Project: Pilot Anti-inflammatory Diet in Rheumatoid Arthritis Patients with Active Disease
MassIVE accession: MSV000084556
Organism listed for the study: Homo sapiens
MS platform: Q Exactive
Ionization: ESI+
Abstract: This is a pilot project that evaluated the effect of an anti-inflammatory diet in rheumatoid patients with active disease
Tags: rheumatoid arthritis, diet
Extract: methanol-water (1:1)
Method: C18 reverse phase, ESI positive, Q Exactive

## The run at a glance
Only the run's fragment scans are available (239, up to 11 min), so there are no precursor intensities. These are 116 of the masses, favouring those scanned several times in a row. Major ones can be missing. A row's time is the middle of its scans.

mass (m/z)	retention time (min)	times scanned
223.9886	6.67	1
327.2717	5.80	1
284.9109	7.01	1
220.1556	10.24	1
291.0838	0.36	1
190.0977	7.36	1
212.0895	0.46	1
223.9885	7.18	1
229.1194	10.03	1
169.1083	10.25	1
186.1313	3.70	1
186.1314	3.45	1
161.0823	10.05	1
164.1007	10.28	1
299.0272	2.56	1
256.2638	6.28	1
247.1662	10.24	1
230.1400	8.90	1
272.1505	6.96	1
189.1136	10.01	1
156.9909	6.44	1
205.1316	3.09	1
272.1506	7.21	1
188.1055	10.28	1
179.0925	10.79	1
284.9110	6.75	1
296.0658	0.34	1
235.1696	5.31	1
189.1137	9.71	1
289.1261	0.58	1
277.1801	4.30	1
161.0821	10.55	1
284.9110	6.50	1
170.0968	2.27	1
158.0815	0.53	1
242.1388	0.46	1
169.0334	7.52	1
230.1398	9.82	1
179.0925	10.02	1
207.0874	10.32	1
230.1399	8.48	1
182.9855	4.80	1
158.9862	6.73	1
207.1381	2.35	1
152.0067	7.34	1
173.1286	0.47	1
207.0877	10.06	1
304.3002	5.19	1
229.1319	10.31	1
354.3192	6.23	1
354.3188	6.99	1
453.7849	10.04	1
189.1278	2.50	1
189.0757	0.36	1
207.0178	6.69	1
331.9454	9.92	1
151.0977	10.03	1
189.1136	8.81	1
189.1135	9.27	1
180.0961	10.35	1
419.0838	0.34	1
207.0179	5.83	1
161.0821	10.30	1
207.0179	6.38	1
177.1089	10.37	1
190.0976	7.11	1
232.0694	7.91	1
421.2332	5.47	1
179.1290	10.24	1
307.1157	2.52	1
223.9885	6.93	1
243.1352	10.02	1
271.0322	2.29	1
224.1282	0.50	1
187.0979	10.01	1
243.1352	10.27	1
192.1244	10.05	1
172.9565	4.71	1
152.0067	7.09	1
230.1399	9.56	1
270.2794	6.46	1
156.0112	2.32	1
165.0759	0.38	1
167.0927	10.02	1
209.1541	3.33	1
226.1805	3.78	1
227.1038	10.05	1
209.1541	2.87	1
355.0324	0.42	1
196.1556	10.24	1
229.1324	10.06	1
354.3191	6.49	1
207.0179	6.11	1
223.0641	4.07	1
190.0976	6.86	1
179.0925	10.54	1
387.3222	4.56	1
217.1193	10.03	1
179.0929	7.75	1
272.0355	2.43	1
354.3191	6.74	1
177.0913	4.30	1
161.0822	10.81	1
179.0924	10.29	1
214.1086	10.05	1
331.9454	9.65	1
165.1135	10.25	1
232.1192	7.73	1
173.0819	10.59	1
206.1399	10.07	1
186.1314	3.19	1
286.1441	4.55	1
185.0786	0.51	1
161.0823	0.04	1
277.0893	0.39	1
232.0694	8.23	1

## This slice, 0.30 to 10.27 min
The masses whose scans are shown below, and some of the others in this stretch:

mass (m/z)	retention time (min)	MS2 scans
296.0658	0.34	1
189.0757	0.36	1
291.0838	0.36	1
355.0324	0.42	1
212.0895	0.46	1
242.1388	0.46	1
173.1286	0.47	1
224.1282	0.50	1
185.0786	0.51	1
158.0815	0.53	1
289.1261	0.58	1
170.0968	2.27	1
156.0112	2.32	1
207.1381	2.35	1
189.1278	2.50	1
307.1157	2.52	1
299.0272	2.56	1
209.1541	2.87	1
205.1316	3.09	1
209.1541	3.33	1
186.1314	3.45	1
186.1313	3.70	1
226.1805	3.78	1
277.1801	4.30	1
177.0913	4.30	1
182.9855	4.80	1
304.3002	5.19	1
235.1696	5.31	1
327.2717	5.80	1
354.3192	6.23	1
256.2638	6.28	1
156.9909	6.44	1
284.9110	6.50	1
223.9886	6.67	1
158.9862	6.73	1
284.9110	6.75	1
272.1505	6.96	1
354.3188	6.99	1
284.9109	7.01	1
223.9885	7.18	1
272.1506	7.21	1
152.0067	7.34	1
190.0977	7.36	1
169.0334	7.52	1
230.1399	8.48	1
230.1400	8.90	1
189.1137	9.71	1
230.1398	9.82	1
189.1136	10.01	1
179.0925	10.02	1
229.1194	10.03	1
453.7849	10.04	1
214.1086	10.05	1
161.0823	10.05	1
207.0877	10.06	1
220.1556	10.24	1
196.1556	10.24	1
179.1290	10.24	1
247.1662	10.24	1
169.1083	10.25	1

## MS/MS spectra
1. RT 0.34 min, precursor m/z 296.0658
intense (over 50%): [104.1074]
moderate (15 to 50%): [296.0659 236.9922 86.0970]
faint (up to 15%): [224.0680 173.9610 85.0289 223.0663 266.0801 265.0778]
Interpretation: [M+K]+ of C8H20NO6P, probably Glycero-3-phosphocholine, C[N+](C)(C)CCOP(=O)([O-])OCC(O)CO. Likely class: Glycerophospholipids.
Annotated peaks: 86.0970 C5H12N+ | 104.1074 C5H14NO+ choline | 236.9922 C5H11KO6P+ (piece *CCOP(=O)([O-])OCC(O)CO) | 296.0659 C8H20KNO6P+ (precursor)
Possible structures for C8H20NO6P [M+K]+ (probability): Glycero-3-phosphocholine, C[N+](C)(C)CCOP(=O)([O-])OCC(O)CO, p=0.85 | other, p=0.15

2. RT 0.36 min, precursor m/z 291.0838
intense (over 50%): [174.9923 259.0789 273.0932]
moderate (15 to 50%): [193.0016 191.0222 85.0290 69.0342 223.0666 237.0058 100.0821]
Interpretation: By mass alone: 85.0290 C4H5O2+, 69.0342 C4H5O+.

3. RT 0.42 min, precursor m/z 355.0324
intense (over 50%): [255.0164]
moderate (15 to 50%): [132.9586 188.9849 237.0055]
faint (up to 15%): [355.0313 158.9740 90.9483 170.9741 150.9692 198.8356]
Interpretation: Likely inorganic or metal-containing ion.

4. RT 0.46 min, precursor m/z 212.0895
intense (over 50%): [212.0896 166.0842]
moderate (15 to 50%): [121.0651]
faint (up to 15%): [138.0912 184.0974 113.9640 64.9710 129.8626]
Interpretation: Ion C8H15NNaO4+, likely [M+Na]+ of C8H15NO4; structure open. Likely class: Carboxylic acids and derivatives.
Annotated peaks: 121.0651 C8H9O+ | 138.0912 C8H12NO+ | 166.0842 C7H13NNaO2+ loss of CH2O2 | 212.0896 C8H15NNaO4+ (precursor)

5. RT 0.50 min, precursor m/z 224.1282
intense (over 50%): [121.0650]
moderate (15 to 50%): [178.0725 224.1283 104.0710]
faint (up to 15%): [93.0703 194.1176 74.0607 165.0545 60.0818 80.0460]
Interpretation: Composition C12H18NO3+; not identified further.
Annotated peaks: 93.0703 C7H9+ loss of C5H9NO3 | 104.0710 C4H10NO2+ loss of C8H8O | 121.0650 C8H9O+ loss of C4H9NO2 | 224.1283 C12H18NO3+ (precursor)

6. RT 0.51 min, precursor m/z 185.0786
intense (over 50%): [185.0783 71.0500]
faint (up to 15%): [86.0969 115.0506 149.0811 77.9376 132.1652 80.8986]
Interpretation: By mass alone: 149.0811 C6H13O4+, 115.0506 C4H7N2O2+.

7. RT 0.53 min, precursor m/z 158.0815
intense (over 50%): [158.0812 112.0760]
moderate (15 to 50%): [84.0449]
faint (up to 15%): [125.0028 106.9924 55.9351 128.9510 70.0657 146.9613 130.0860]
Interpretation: Composition C7H12NO3+; not identified further. Likely class: Carboxylic acids and derivatives.
Annotated peaks: 70.0657 C4H8N+ loss of C3H4O3 | 84.0449 C4H6NO+ loss of C3H6O2 | 112.0760 C6H10NO+ loss of CH2O2 | 130.0860 C6H12NO2+ loss of CO | 158.0812 C7H12NO3+ (precursor)
Possible structures (probability): 2-(ethylamino)pentanedioic acid, CCNC(CCC(=O)O)C(=O)O as [M+H-H2O]+, p=0.10 | 1-ethyl-5-oxopyrrolidine-2-carboxylic acid, CCN1C(=O)CCC1C(=O)O as [M+H]+, p=0.06 | other, p=0.84

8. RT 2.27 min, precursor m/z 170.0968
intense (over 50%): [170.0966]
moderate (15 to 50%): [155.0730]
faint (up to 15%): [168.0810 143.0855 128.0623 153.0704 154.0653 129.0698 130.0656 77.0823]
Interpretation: Composition C12H12N+; not identified further.
Annotated peaks: 128.0623 C10H8+• | 129.0698 C10H9+ loss of C2H3N | 130.0656 C9H8N+ loss of C3H4 | 143.0855 C11H11+ loss of HCN | 153.0704 C12H9+ loss of NH3 | 154.0653 C11H8N+ loss of CH4 | 155.0730 C11H9N+• | 170.0966 C12H12N+ (precursor)

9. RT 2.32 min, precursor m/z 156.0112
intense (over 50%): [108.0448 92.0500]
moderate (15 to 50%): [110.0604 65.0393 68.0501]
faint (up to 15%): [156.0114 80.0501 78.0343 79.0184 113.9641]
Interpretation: Sulfanilic acid, Nc1ccc(S(=O)(=O)O)cc1; C6H7NO3S, [M+H-H2O]+. No standard was run. Likely class: Benzene and substituted derivatives.
Annotated peaks: 65.0393 C5H5+ loss of CHNO2S | 68.0501 C4H6N+ loss of C2O2S | 80.0501 C5H6N+ loss of CO2S | 92.0500 C6H6N+ (piece *c1ccc(N)cc1) | 108.0448 C6H6NO+ loss of OS | 156.0114 C6H6NO2S+ (precursor)
Possible structures for C6H7NO3S [M+H-H2O]+ (probability): Sulfanilic acid, Nc1ccc(S(=O)(=O)O)cc1, p=0.99 | other, p=0.01

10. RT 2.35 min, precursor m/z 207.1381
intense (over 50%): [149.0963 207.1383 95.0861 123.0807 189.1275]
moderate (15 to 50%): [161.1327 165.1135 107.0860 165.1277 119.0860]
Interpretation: Composition C13H19O2+; not identified further.
Annotated peaks: 95.0861 C7H11+ loss of C6H8O2 | 107.0860 C8H11+ loss of C5H8O2 | 119.0860 C9H11+ loss of C4H8O2 | 123.0807 C8H11O+ loss of C5H8O | 149.0963 C10H13O+ loss of C3H6O | 161.1327 C12H17+ loss of CH2O2 | 165.1277 C11H17O+ loss of C2H2O | 189.1275 C13H17O+ loss of H2O | 207.1383 C13H19O2+ (precursor)

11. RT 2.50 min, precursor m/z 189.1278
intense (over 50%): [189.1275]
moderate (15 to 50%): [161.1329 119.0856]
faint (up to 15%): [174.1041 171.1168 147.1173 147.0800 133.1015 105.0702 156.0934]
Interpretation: Composition C13H17O+; not identified further.
Annotated peaks: 105.0702 C8H9+ loss of C5H8O | 119.0856 C9H11+ loss of C4H6O | 133.1015 C10H13+ loss of C3H4O | 147.0800 C10H11O+ loss of C3H6 | 147.1173 C11H15+ loss of C2H2O | 156.0934 C12H12+• | 161.1329 C12H17+ loss of CO | 171.1168 C13H15+ loss of H2O | 174.1041 C12H14O+• | 189.1275 C13H17O+ (precursor)

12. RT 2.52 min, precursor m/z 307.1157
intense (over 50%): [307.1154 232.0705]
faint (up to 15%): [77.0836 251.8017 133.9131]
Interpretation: Tentative composition C14H20NaO6+.
Annotated peaks: 232.0705 C11H13NaO4+• | 307.1154 C14H20NaO6+ (precursor)

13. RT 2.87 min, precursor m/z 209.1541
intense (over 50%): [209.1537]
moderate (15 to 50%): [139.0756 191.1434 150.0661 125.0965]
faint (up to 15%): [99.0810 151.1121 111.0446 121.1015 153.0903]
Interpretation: Composition C13H21O2+; not identified further.
Annotated peaks: 99.0810 C6H11O+ loss of C7H10O | 111.0446 C6H7O2+ loss of C7H14 | 121.1015 C9H13+ loss of C4H8O2 | 125.0965 C8H13O+ loss of C5H8O | 139.0756 C8H11O2+ loss of C5H10 | 151.1121 C10H15O+ loss of C3H6O | 191.1434 C13H19O+ loss of H2O | 209.1537 C13H21O2+ (precursor)

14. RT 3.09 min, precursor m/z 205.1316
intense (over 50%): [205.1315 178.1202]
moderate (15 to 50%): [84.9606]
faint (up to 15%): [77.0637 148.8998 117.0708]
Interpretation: Ion C10H18N2NaO+, likely [M+Na]+ of C10H18N2O; structure open. This ion alone may not settle the call.
Annotated peaks: 117.0708 C9H9+ | 178.1202 C9H17NNaO+ loss of HCN | 205.1315 C10H18N2NaO+ (precursor)

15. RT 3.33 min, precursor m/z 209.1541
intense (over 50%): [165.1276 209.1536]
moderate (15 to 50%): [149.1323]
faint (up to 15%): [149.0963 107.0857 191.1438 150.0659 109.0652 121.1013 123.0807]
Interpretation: Composition C13H21O2+; not identified further.
Annotated peaks: 107.0857 C8H11+ loss of C5H10O2 | 109.0652 C7H9O+ loss of C6H12O | 121.1013 C9H13+ loss of C4H8O2 | 123.0807 C8H11O+ loss of C5H10O | 149.0963 C10H13O+ loss of C3H8O | 149.1323 C11H17+ loss of C2H4O2 | 165.1276 C11H17O+ loss of C2H4O | 191.1438 C13H19O+ loss of H2O | 209.1536 C13H21O2+ (precursor)

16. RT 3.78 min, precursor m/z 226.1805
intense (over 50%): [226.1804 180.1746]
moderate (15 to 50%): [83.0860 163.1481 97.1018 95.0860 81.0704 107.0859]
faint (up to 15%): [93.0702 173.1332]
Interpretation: Composition C13H24NO2+; not identified further.
Annotated peaks: 81.0704 C6H9+ loss of C7H15NO2 | 83.0860 C6H11+ loss of C7H13NO2 | 93.0702 C7H9+ loss of C6H15NO2 | 95.0860 C7H11+ loss of C6H13NO2 | 97.1018 C7H13+ loss of C6H11NO2 | 107.0859 C8H11+ loss of C5H13NO2 | 163.1481 C12H19+ loss of CH5NO2 | 173.1332 C13H17+ loss of 2 H2O + NH3 | 180.1746 C12H22N+ loss of CH2O2 | 226.1804 C13H24NO2+ (precursor)
Possible structures (probability): 13-amino-13-oxotridecanoic acid, NC(=O)CCCCCCCCCCCC(=O)O as [M+H-H2O]+ (in silico), p=0.09 | azacyclotetradecane-2,14-dione, O=C1CCCCCCCCCCCC(=O)N1 as [M+H]+, p=0.03 | 12-(methylamino)-12-oxododecanoic acid, CNC(=O)CCCCCCCCCCC(=O)O as [M+H-H2O]+, p=0.03 | other, p=0.85

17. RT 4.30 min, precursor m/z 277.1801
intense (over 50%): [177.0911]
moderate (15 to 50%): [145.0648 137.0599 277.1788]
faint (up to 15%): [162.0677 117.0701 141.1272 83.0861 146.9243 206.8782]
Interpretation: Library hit: 6-Gingerol; C17H26O4; [M+H-H2O]+; CCCCCC(O)CC(=O)CCc1ccc(O)c(OC)c1.
Annotated peaks: 83.0861 C6H11+ loss of C11H14O3 | 117.0701 C9H9+ loss of C8H16O3 | 137.0599 C8H9O2+ loss of C9H16O | 141.1272 C9H17O+ loss of C8H8O2 | 145.0648 C10H9O+ loss of C7H16O2 | 162.0677 C10H10O2+• | 177.0911 C11H13O2+ loss of C6H12O | 277.1788 C17H25O3+ (precursor)

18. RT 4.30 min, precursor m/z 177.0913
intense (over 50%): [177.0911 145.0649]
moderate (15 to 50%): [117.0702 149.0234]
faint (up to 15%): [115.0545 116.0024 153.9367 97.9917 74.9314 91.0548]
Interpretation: Composition C11H13O2+; not identified further.
Annotated peaks: 117.0702 C9H9+ loss of C2H4O2 | 145.0649 C10H9O+ loss of CH4O | 177.0911 C11H13O2+ (precursor)

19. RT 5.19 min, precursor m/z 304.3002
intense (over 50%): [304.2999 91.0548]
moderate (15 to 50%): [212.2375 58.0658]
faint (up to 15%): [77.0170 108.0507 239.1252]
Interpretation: Composition C21H38N+; not identified further. Likely class: Benzene and substituted derivatives.
Annotated peaks: 58.0658 C3H8N+ | 91.0548 C7H7+ | 212.2375 C14H30N+ loss of C7H8 | 304.2999 C21H38N+ (precursor)

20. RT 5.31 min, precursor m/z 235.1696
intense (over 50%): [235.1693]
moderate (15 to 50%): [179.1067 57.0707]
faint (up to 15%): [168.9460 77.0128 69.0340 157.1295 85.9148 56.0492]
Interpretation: Ion C15H23O2+, likely [M+H]+ of C15H22O2; structure open.
Annotated peaks: 57.0707 C4H9+ loss of C11H14O2 | 69.0340 C4H5O+ loss of C11H18O | 179.1067 C11H15O2+ loss of C4H8 | 235.1693 C15H23O2+ (precursor)
Possible structures for C15H22O2 [M+H]+ (probability): 3,5-Ditert-butyl-4-hydroxybenzaldehyde, CC(C)(C)c1cc(C=O)cc(C(C)(C)C)c1O, p=0.46 | 3,5-Di-tert-butylsalicylaldehyde, CC(C)(C)c1cc(C=O)c(O)c(C(C)(C)C)c1, p=0.06 | other, p=0.48

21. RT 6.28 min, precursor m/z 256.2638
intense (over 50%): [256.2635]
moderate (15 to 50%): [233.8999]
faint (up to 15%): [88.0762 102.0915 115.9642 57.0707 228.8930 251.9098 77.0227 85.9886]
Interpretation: Tentative composition C16H34NO+. This ion alone may not settle the call.

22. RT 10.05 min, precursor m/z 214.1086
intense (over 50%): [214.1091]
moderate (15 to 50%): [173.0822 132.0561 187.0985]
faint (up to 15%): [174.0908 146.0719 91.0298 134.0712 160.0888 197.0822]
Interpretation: Composition C11H12N5+; not identified further.
Annotated peaks: 91.0298 C5H3N2+ loss of C6H9N3 | 132.0561 C7H6N3+ loss of C4H6N2 | 134.0712 C7H8N3+ loss of C4H4N2 | 146.0719 C8H8N3+ loss of C3H4N2 | 173.0822 C9H9N4+ loss of C2H3N | 174.0908 C9H10N4+• | 187.0985 C10H11N4+ loss of HCN | 197.0822 C11H9N4+ loss of NH3 | 214.1091 C11H12N5+ (precursor)

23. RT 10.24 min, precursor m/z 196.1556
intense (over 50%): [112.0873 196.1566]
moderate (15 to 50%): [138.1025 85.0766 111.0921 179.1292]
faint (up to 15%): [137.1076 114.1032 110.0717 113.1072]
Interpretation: Tentative composition C9H18N5+.
Annotated peaks: 85.0766 C4H9N2+ loss of C5H9N3 | 110.0717 C5H8N3+ loss of C4H10N2 | 111.0921 C6H11N2+ loss of C3H7N3 | 112.0873 C5H10N3+ loss of C4H8N2 | 113.1072 C6H13N2+ loss of C3H5N3 | 114.1032 C5H12N3+ loss of C4H6N2 | 137.1076 C8H13N2+ loss of CH5N3 | 138.1025 C7H12N3+ loss of C2H6N2 | 179.1292 C9H15N4+ loss of NH3 | 196.1566 C9H18N5+ (precursor)

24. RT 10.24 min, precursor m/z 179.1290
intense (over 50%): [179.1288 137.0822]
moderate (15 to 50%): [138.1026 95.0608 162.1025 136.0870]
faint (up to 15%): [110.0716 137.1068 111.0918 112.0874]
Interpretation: Composition C9H15N4+; not identified further. A better scan would help confirm this.
Annotated peaks: 95.0608 C5H7N2+ loss of C4H8N2 | 110.0716 C5H8N3+ loss of C4H7N | 111.0918 C6H11N2+ loss of C3H4N2 | 112.0874 C5H10N3+ loss of C4H5N | 136.0870 C7H10N3+ loss of C2H5N | 137.0822 C6H9N4+ loss of C3H6 | 137.1068 C8H13N2+ loss of CH2N2 | 138.1026 C7H12N3+ loss of C2H3N | 162.1025 C9H12N3+ loss of NH3 | 179.1288 C9H15N4+ (precursor)

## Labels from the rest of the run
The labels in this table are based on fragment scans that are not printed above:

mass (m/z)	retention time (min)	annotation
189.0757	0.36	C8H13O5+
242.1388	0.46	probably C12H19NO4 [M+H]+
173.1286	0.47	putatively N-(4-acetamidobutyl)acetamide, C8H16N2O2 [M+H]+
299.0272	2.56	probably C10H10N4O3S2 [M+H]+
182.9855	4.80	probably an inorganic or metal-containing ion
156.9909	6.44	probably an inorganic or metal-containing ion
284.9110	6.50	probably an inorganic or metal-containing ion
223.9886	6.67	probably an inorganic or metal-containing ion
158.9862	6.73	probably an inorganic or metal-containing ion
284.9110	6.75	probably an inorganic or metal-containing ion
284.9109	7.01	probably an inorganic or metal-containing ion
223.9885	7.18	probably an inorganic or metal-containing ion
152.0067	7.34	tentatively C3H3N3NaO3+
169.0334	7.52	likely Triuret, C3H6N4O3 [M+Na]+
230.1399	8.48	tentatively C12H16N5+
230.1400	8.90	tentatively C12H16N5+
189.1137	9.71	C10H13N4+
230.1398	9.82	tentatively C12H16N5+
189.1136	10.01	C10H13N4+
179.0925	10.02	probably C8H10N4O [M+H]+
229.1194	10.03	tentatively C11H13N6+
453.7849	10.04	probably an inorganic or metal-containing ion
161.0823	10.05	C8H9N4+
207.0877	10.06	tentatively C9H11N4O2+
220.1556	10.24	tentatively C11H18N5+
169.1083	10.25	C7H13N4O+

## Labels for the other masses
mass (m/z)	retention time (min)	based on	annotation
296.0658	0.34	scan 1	likely Glycero-3-phosphocholine, C8H20NO6P [M+K]+
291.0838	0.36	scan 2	no label
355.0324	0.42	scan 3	probably an inorganic or metal-containing ion
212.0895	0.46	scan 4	probably C8H15NO4 [M+Na]+
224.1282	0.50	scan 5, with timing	probably [M+H-H2O]+ of the molecule that gives 242.1388 (C12H19NO4)
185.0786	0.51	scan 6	no label
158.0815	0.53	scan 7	C7H12NO3+
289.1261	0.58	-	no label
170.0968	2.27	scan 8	C12H12N+
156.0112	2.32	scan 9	Sulfanilic acid, C6H7NO3S [M+H-H2O]+, usually a lab contaminant
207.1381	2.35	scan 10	C13H19O2+
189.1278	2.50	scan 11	C13H17O+
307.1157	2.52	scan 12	tentatively C14H20NaO6+
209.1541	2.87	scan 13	C13H21O2+
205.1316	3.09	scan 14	probably C10H18N2O [M+Na]+
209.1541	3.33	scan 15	C13H21O2+
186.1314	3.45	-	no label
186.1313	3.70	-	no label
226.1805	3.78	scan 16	C13H24NO2+
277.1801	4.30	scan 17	putatively 6-Gingerol, C17H26O4 [M+H-H2O]+
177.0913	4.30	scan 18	C11H13O2+
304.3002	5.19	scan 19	C21H38N+
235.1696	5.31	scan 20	probably C15H22O2 [M+H]+
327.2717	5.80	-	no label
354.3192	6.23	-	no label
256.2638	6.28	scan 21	tentatively C16H34NO+
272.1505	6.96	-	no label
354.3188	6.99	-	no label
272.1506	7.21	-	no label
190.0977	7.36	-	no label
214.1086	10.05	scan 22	C11H12N5+
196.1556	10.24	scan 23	tentatively C9H18N5+
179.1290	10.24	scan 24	probably C9H15N4+
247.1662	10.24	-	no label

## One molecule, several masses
- At 0.46 min, 2 masses probably come from one molecule, C12H19NO4: 242.1388 [M+H]+ and 224.1282 [M+H-H2O]+.